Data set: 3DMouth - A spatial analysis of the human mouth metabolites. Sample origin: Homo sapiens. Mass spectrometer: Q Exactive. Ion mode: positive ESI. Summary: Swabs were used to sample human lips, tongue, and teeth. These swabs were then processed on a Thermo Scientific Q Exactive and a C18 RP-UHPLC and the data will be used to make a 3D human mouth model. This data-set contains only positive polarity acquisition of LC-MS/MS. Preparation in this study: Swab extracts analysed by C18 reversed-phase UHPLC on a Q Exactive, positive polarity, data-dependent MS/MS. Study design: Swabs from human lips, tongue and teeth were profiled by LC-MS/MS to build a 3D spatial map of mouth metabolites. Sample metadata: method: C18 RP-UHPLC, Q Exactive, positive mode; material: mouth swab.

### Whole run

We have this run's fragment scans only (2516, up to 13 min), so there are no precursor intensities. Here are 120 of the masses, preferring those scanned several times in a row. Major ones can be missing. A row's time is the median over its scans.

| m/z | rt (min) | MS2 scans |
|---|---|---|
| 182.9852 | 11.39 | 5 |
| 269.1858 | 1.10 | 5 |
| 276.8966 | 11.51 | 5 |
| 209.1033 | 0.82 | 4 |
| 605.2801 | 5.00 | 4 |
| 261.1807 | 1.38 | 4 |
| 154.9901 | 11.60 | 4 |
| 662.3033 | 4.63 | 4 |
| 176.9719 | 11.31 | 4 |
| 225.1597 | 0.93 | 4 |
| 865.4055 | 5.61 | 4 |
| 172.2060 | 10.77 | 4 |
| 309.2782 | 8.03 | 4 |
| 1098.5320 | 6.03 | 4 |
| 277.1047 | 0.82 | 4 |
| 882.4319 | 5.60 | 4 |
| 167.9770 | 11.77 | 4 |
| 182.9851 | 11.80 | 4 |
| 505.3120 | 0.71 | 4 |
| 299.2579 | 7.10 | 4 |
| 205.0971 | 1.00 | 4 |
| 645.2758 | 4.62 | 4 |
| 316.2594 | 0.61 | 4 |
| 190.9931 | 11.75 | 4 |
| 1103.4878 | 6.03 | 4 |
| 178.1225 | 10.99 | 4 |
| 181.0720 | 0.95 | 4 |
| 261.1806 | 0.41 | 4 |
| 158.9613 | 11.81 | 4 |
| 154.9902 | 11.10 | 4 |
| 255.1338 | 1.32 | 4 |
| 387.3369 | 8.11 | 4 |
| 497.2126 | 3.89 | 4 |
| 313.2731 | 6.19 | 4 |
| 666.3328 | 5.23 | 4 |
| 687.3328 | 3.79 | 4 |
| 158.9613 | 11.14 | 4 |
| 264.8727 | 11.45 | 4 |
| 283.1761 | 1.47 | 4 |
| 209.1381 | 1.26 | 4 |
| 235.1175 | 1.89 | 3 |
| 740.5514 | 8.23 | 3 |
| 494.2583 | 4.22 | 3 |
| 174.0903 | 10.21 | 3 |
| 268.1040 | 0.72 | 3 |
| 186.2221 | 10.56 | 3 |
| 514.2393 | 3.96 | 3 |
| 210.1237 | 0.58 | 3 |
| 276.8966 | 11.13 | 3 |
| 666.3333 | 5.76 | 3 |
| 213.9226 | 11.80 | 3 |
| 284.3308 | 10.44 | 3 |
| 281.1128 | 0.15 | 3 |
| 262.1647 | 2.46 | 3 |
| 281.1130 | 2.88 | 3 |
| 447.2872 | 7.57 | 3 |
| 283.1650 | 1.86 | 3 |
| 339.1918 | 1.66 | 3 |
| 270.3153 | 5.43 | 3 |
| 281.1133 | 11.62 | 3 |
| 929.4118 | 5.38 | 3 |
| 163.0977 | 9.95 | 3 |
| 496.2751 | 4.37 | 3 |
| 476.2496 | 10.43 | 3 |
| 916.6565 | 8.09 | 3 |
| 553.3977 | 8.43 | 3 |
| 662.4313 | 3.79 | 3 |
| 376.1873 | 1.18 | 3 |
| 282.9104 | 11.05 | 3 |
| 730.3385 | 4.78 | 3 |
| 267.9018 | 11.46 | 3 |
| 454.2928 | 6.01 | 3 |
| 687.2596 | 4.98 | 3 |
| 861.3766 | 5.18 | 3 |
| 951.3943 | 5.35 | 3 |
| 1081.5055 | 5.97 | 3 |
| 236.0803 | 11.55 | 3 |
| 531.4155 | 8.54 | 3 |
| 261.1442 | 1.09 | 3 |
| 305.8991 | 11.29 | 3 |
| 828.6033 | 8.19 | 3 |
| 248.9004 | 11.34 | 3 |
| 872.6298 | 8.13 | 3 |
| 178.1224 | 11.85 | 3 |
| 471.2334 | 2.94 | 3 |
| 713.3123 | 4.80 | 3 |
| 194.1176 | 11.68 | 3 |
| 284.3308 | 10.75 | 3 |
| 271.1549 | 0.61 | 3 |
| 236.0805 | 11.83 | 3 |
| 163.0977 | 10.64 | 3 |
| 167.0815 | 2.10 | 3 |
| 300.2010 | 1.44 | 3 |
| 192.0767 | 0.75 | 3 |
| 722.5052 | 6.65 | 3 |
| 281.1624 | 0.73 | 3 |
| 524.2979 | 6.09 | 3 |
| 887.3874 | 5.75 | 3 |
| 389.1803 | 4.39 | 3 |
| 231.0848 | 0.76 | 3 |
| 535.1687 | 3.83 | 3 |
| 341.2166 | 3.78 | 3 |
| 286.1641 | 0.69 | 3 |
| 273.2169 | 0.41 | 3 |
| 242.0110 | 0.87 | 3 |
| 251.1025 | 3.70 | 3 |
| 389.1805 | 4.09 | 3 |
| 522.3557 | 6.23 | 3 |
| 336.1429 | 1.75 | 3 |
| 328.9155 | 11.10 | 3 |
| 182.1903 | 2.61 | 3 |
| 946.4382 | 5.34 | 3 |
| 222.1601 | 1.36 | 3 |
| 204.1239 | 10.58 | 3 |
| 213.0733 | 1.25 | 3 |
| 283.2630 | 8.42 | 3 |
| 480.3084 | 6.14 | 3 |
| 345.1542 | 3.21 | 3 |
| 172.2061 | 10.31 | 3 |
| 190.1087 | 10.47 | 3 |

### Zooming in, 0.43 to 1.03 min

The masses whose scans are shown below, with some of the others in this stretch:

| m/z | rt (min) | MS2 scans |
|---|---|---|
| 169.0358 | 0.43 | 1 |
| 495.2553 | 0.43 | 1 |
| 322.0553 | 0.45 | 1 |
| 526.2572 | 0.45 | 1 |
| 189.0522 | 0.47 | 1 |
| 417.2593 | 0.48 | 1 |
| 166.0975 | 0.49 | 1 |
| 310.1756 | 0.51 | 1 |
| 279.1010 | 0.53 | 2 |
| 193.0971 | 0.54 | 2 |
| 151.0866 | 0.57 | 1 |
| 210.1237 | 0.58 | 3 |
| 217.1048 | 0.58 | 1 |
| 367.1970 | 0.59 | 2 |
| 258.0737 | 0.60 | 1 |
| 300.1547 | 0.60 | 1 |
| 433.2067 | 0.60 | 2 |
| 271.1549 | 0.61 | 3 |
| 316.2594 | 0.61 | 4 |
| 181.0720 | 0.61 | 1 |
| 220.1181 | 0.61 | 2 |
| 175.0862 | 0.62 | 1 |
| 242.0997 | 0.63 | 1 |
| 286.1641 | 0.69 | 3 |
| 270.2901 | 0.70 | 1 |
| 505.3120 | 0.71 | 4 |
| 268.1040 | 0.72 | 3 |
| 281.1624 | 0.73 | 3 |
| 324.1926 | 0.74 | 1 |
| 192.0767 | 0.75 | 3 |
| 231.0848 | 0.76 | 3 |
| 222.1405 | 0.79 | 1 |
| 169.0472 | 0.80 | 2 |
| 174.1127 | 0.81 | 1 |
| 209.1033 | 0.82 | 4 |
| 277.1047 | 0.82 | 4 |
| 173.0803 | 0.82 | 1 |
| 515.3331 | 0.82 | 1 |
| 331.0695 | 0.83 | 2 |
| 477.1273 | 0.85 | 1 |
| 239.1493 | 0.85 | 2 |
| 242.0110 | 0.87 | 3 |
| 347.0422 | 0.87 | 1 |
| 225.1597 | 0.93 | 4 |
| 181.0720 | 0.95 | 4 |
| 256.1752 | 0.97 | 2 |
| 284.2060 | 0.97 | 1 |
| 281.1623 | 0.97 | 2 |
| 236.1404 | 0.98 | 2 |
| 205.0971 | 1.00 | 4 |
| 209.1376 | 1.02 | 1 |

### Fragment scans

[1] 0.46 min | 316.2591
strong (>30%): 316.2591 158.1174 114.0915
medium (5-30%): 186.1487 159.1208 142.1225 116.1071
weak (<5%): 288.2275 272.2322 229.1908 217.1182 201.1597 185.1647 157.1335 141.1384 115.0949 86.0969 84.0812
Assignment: Formula candidates: C16H34N3O3+ 0.50. If right, neutral C16H33N3O3, [M+H]+. Assuming C16H34N3O3+: fragment formulas: 186.1487 C10H20NO2+, 185.1647 C10H21N2O+, 158.1174 C8H16NO2+, 142.1225 C8H16NO+, 116.1071 C6H14NO+, 114.0915 C6H12NO+.

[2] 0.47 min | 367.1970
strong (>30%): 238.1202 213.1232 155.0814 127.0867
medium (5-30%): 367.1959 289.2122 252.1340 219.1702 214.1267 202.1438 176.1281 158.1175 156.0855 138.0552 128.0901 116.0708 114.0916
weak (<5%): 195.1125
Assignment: Fragments: 252.1340 C12H18N3O3+, 213.1232 C10H17N2O3+, 176.1281 C8H18NO3+, 158.1175 C8H16NO2+, 127.0867 C6H11N2O+, 114.0916 C6H12NO+. Likely NCC(=O)N1CCCC1C(=O)N1CCCC1C(=O)N1CCCC1C(=O)O or a close isomer (C17H26N4O5, [M+H]+). Confidence 0.72. Class: Polypeptides.

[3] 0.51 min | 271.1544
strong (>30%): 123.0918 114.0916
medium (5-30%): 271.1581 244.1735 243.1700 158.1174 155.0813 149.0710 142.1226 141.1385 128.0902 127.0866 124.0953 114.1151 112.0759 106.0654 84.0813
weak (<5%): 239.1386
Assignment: Assigned product ions: 123.0918 C7H11N2+, 114.0916 C6H12NO+. C15H19N4O+; most likely C15H18N4O as [M+H]+. No structure assigned. Confidence 0.72.
Possible structures for C15H18N4O [M+H]+ (probability): 1,3-bis(5-amino-2-methylphenyl)urea, Cc1ccc(N)cc1NC(=O)Nc1cc(N)ccc1C: 0.36; 1,3-bis(3-amino-4-methylphenyl)urea, Cc1ccc(NC(=O)Nc2ccc(C)c(N)c2)cc1N: 0.09; 1,3-bis(3-amino-2-methylphenyl)urea, Cc1c(N)cccc1NC(=O)Nc1cccc(N)c1C: 0.04; other: 0.51

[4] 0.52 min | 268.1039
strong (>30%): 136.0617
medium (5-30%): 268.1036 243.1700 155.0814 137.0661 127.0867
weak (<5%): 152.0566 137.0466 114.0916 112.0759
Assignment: Losses from the precursor: C5H8O4 to 136.0617. [M+H]+ of C10H13N5O4, probably Adenosine, Nc1ncnc2c1ncn2C1OC(CO)C(O)C1O. Confidence 0.75. Class: Purine nucleosides.
Possible structures for C10H13N5O4 [M+H]+ (probability): Adenosine, Nc1ncnc2c1ncn2C1OC(CO)C(O)C1O: 0.75; other: 0.25

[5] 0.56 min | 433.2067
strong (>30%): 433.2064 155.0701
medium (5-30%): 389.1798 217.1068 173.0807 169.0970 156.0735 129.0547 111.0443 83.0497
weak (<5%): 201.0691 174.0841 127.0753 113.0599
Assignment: [M+H]+ of C20H32O10; best candidate, uncertain: 1,4,7,14,17,20-hexaoxacyclohexacosane-8,13,21,26-tetrone, O=C1CCCCC(=O)OCCOCCOC(=O)CCCCC(=O)OCCOCCO1. Confidence 0.67. Class: Carboxylic acids and derivatives.
Possible structures for C20H32O10 [M+H]+ (probability): 1,4,7,14,17,20-hexaoxacyclohexacosane-8,13,21,26-tetrone, O=C1CCCCC(=O)OCCOCCOC(=O)CCCCC(=O)OCCOCCO1: 0.67; other: 0.33

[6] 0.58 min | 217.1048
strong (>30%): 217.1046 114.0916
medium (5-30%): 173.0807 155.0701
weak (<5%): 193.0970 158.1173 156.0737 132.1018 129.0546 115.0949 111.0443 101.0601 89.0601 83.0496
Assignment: Low-mass fragments fit 114.0916 C6H12NO+. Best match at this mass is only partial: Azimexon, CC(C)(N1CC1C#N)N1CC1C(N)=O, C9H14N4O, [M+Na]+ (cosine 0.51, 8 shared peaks).

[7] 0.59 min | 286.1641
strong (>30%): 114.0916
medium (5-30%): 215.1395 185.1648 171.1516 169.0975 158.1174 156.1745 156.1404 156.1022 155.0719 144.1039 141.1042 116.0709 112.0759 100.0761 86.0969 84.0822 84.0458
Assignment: Low-mass fragments fit 156.1745 C10H22N+, 156.1022 C8H14NO2+, 114.0916 C6H12NO+, 112.0759 C6H10NO+, 100.0761 C5H10NO+. Formula candidates: C14H24NO5+ 0.31.

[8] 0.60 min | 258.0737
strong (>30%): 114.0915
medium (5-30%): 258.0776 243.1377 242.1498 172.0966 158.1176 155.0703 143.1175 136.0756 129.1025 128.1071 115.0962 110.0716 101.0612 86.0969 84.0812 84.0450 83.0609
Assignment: [M+K]+ of C9H17NO5; best candidate, uncertain: pantothenic acid, CC(C)(CO)C(O)C(=O)NCCC(=O)O. This ion alone may not settle the call. Confidence 0.66.

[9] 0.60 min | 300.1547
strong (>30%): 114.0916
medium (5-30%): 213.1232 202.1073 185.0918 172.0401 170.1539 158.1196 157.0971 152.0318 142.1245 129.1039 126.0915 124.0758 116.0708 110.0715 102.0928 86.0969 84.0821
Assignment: C13H22N3O5+; most likely C13H21N3O5 as [M+H]+. No structure assigned. This scan alone may not settle the call. Confidence 0.87.
Possible structures for C13H21N3O5 [M+H]+ (probability): Ser-Pro-Pro, NC(CO)C(=O)N1CCCC1C(=O)N1CCCC1C(=O)O: 0.47; other: 0.53

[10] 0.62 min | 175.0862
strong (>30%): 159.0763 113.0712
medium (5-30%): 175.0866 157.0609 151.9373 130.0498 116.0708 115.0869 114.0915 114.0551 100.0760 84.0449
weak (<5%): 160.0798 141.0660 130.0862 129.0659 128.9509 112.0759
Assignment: Best ion formula, uncertain: C10H11N2O+. This ion alone may not settle the call. Much of the strong signal is not assigned to this ion.

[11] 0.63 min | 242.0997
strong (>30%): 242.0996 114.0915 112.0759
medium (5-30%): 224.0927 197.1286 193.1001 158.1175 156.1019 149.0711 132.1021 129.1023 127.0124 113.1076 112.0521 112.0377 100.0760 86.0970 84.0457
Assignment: Comes out with scan 8, and together they fit one molecule, C9H17NO5, as [M+K]+ there and [M+Na]+ here. [M+Na]+ of C9H17NO5, probably pantothenic acid, CC(C)(CO)C(O)C(=O)NCCC(=O)O. This ion alone may not settle the call. Confidence 0.73.

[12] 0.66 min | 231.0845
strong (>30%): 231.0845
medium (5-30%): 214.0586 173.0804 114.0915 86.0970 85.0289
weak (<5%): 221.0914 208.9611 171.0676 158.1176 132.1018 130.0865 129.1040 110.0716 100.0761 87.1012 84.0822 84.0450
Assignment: Losses from the precursor: NH3 to 214.0586. C9H12N4NaO2+; most likely C9H12N4O2 as [M+Na]+. No structure assigned. This scan alone may not settle the call. Confidence 0.77.

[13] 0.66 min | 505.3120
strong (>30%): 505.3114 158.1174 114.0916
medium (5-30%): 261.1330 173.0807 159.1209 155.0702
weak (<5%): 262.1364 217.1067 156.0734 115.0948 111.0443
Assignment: Peaks explained: 261.1330 C12H21O6+, 173.0807 C8H13O4+, 158.1174 C8H16NO2+, 114.0916 C6H12NO+. Best ion formula, uncertain: C24H45N2O9+. Confidence 0.50.

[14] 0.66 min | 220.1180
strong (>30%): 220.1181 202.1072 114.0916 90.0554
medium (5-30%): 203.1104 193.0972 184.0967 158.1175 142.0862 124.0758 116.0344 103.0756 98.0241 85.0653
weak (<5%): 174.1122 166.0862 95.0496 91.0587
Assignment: Appears at about the same time as scan 11, and the two masses fit one molecule, C9H17NO5, as [M+Na]+ there and [M+H]+ here. The precursor loses H2O (water) to 202.1072, H4O2 (two waters) to 184.0967. Formula C9H17NO5, ion [M+H]+. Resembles pantothenic acid (CC(C)(CO)C(O)C(=O)NCCC(=O)O) but not peak for peak; possibly an isomer. (Organic oxygen compounds > Organooxygen compounds)

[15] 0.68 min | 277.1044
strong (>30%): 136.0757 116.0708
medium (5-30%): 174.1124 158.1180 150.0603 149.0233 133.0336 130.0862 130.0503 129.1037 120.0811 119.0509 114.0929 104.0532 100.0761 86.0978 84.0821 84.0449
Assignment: Low-mass fragments fit 136.0757 C8H10NO+, 130.0503 C5H8NO3+, 116.0708 C5H10NO2+, 100.0761 C5H10NO+, 84.0449 C4H6NO+. Possible markers: 136.0757 (tyrosine immonium), 84.0449 (glutamate or glutamine fragment).

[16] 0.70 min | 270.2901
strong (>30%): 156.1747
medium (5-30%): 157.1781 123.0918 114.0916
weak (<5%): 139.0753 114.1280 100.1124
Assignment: Best ion formula, uncertain: C16H36N3+. Confidence 0.61.

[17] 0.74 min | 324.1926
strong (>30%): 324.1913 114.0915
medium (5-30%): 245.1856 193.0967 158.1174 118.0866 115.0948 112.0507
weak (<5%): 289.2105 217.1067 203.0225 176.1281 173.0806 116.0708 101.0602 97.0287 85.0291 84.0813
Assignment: Assigned product ions: 193.0967 C10H13N2O2+, 158.1174 C8H16NO2+, 114.0915 C6H12NO+, 112.0507 C4H6N3O+. C16H26N3O4+; most likely C16H25N3O4 as [M+H]+. No structure assigned. Confidence 0.86.

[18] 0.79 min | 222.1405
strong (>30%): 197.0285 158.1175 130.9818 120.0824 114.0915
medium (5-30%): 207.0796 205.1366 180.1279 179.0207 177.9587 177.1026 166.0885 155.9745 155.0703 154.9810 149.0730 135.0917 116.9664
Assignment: Unassigned.

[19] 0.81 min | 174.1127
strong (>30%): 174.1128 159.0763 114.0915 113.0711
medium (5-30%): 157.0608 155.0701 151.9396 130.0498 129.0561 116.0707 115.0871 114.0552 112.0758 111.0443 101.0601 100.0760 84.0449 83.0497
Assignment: Losses from the precursor: C2H7N to 129.0561, C2H4O2 to 114.0915. Assigned product ions: 116.0707 C5H10NO2+, 114.0915 C6H12NO+, 111.0443 C6H7O2+, 100.0760 C5H10NO+. Best ion formula, uncertain: C8H16NO3+.

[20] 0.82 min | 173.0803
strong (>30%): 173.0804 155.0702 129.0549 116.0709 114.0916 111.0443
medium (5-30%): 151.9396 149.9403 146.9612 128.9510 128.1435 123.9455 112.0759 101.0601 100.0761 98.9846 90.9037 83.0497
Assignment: Assigned ions: 129.0549 C6H9O3+, 111.0443 C6H7O2+, 101.0601 C5H9O2+, 83.0497 C5H7O+. Best ion formula, uncertain: C8H13O4+.

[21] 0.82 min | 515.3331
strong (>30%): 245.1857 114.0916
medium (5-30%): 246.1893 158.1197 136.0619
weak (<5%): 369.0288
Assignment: Low-mass fragments fit 136.0619 C5H6N5+, 114.0916 C6H12NO+.

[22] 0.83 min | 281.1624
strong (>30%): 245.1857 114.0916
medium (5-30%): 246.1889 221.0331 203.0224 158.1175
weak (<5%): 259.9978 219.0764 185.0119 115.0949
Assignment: Losses from the precursor: HCl to 245.1857. Low-mass fragments fit 114.0916 C6H12NO+.

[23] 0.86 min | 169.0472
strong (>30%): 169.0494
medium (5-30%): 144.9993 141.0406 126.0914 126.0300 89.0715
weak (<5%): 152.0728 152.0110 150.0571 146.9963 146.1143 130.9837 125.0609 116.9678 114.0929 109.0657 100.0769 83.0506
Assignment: No confident match or formula.

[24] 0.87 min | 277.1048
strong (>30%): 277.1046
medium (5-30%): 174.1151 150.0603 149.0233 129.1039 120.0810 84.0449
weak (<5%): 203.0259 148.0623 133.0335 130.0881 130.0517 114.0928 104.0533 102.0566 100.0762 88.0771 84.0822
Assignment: Losses from the precursor: C5H7NO3 to 148.0623. Low-mass fragments fit 148.0623 C6H6N5+, 120.0810 C8H10N+, 100.0762 C5H10NO+, 84.0449 C4H6NO+. Possible markers: 120.0810 (phenylalanine immonium), 84.0449 (glutamate or glutamine fragment).

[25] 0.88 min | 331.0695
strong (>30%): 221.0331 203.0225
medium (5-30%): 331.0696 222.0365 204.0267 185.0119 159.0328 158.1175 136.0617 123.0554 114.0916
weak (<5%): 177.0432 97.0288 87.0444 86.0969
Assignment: Losses from the precursor: C6H10O4 to 185.0119. Low-mass fragments fit 136.0617 C5H6N5+, 123.0554 C6H7N2O+, 114.0916 C6H12NO+. Possible markers: 136.0617 (protonated adenine). Formula candidates: C12H16N2O7P+ 0.10.

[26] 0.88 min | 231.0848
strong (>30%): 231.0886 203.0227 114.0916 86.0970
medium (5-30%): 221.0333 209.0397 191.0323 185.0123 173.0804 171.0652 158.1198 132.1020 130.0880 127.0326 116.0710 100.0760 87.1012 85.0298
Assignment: Losses from the precursor: C2H4O2 to 171.0652. Low-mass fragments fit 100.0760 C5H10NO+.

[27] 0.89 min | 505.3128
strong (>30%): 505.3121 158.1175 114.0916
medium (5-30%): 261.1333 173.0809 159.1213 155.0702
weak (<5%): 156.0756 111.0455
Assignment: Fragments: 158.1175 C8H16NO2+, 114.0916 C6H12NO+. Best ion formula, uncertain: C24H45N2O9+. Confidence 0.50.

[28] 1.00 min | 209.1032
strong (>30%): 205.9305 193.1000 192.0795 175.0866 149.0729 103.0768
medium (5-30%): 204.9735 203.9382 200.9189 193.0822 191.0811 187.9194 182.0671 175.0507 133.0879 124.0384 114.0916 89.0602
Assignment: This mass peaks at the same time as that of scan 12, and the two masses fit one molecule, C9H12N4O2, as [M+Na]+ there and [M+H]+ here. That would make the ion C9H13N4O2+.

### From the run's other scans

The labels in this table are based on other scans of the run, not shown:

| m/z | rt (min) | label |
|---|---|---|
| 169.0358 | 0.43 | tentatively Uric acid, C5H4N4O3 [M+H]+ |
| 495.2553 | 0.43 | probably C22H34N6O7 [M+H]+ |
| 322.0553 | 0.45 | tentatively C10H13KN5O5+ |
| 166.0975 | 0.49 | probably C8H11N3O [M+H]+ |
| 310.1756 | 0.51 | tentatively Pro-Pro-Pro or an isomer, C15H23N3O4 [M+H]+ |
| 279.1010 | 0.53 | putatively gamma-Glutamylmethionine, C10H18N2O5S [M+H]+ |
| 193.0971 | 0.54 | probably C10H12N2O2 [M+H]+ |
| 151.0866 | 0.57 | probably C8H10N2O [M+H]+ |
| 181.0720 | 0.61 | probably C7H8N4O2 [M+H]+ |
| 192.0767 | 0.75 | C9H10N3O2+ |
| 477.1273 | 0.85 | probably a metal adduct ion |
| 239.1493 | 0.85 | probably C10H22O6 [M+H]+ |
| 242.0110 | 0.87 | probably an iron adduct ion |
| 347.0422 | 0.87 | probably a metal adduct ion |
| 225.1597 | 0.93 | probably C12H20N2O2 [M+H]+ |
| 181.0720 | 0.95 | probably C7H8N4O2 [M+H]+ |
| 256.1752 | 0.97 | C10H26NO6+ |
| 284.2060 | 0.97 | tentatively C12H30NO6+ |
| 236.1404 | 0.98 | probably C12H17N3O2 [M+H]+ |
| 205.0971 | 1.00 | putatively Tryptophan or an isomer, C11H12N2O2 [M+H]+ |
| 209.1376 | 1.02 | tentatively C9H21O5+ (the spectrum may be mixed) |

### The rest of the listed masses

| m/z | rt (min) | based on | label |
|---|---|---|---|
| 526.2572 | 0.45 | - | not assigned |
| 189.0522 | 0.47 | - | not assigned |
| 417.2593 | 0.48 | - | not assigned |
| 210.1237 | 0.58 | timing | probably [M+NH4]+ of the molecule that gives 193.0971 (C10H12N2O2) |
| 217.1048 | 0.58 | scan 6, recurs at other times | not assigned (perhaps background, or a peak's tail) |
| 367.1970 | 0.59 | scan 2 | likely NCC(=O)N1CCCC1C(=O)N1CCCC1C(=O)N1CCCC1C(=O)O or an isomer, C17H26N4O5 [M+H]+ |
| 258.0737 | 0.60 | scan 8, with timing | probably [M+K]+ of the molecule that gives 242.0997 (likely pantothenic acid) |
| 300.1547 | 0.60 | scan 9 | probably C13H21N3O5 [M+H]+ |
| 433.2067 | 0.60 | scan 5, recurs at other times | tentatively 1,4,7,14,17,20-hexaoxacyclohexacosane-8,13,21,26-tetrone, C20H32O10 [M+H]+, usually a lab contaminant (perhaps background, or a peak's tail) |
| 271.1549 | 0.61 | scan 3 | probably C15H18N4O [M+H]+ |
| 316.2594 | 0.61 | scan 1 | not assigned |
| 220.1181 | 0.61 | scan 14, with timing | probably [M+H]+ of the molecule that gives 242.0997 (likely pantothenic acid) |
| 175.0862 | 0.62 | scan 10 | tentatively C10H11N2O+ (the spectrum may be mixed) |
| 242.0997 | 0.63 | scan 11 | likely pantothenic acid, C9H17NO5 [M+Na]+ |
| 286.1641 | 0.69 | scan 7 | not assigned |
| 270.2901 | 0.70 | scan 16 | tentatively C16H36N3+ |
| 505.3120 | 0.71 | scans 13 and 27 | tentatively C24H45N2O9+ |
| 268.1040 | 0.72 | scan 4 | likely Adenosine, C10H13N5O4 [M+H]+ |
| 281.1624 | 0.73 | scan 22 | not assigned |
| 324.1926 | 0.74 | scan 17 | probably C16H25N3O4 [M+H]+ |
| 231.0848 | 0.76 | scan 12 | probably C9H12N4O2 [M+Na]+ |
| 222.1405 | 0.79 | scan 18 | not assigned |
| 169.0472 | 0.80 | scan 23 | not assigned |
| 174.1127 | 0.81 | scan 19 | tentatively C8H16NO3+ |
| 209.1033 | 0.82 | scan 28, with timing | probably [M+H]+ of the molecule that gives 231.0848 (C9H12N4O2) |
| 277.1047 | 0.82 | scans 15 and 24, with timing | probably [M+K]+ of the molecule that gives 239.1493 (C10H22O6) |
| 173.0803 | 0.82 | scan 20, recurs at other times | tentatively C8H13O4+ (perhaps background, or a peak's tail) |
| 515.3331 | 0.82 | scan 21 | not assigned |
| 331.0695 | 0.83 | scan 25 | not assigned |
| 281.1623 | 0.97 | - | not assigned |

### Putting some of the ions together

- At 0.54 min, 2 masses probably come from one molecule, C10H12N2O2: 193.0971 [M+H]+ and 210.1237 [M+NH4]+.
- At 0.63 min, 3 masses probably come from one molecule, likely pantothenic acid (C9H17NO5): 242.0997 [M+Na]+, 220.1181 [M+H]+ and 258.0737 [M+K]+.
- At 0.76 min, 2 masses probably come from one molecule, C9H12N4O2: 231.0848 [M+Na]+ and 209.1033 [M+H]+.
- At 0.85 min, 2 masses probably come from one molecule, C10H22O6: 239.1493 [M+H]+ and 277.1047 [M+K]+.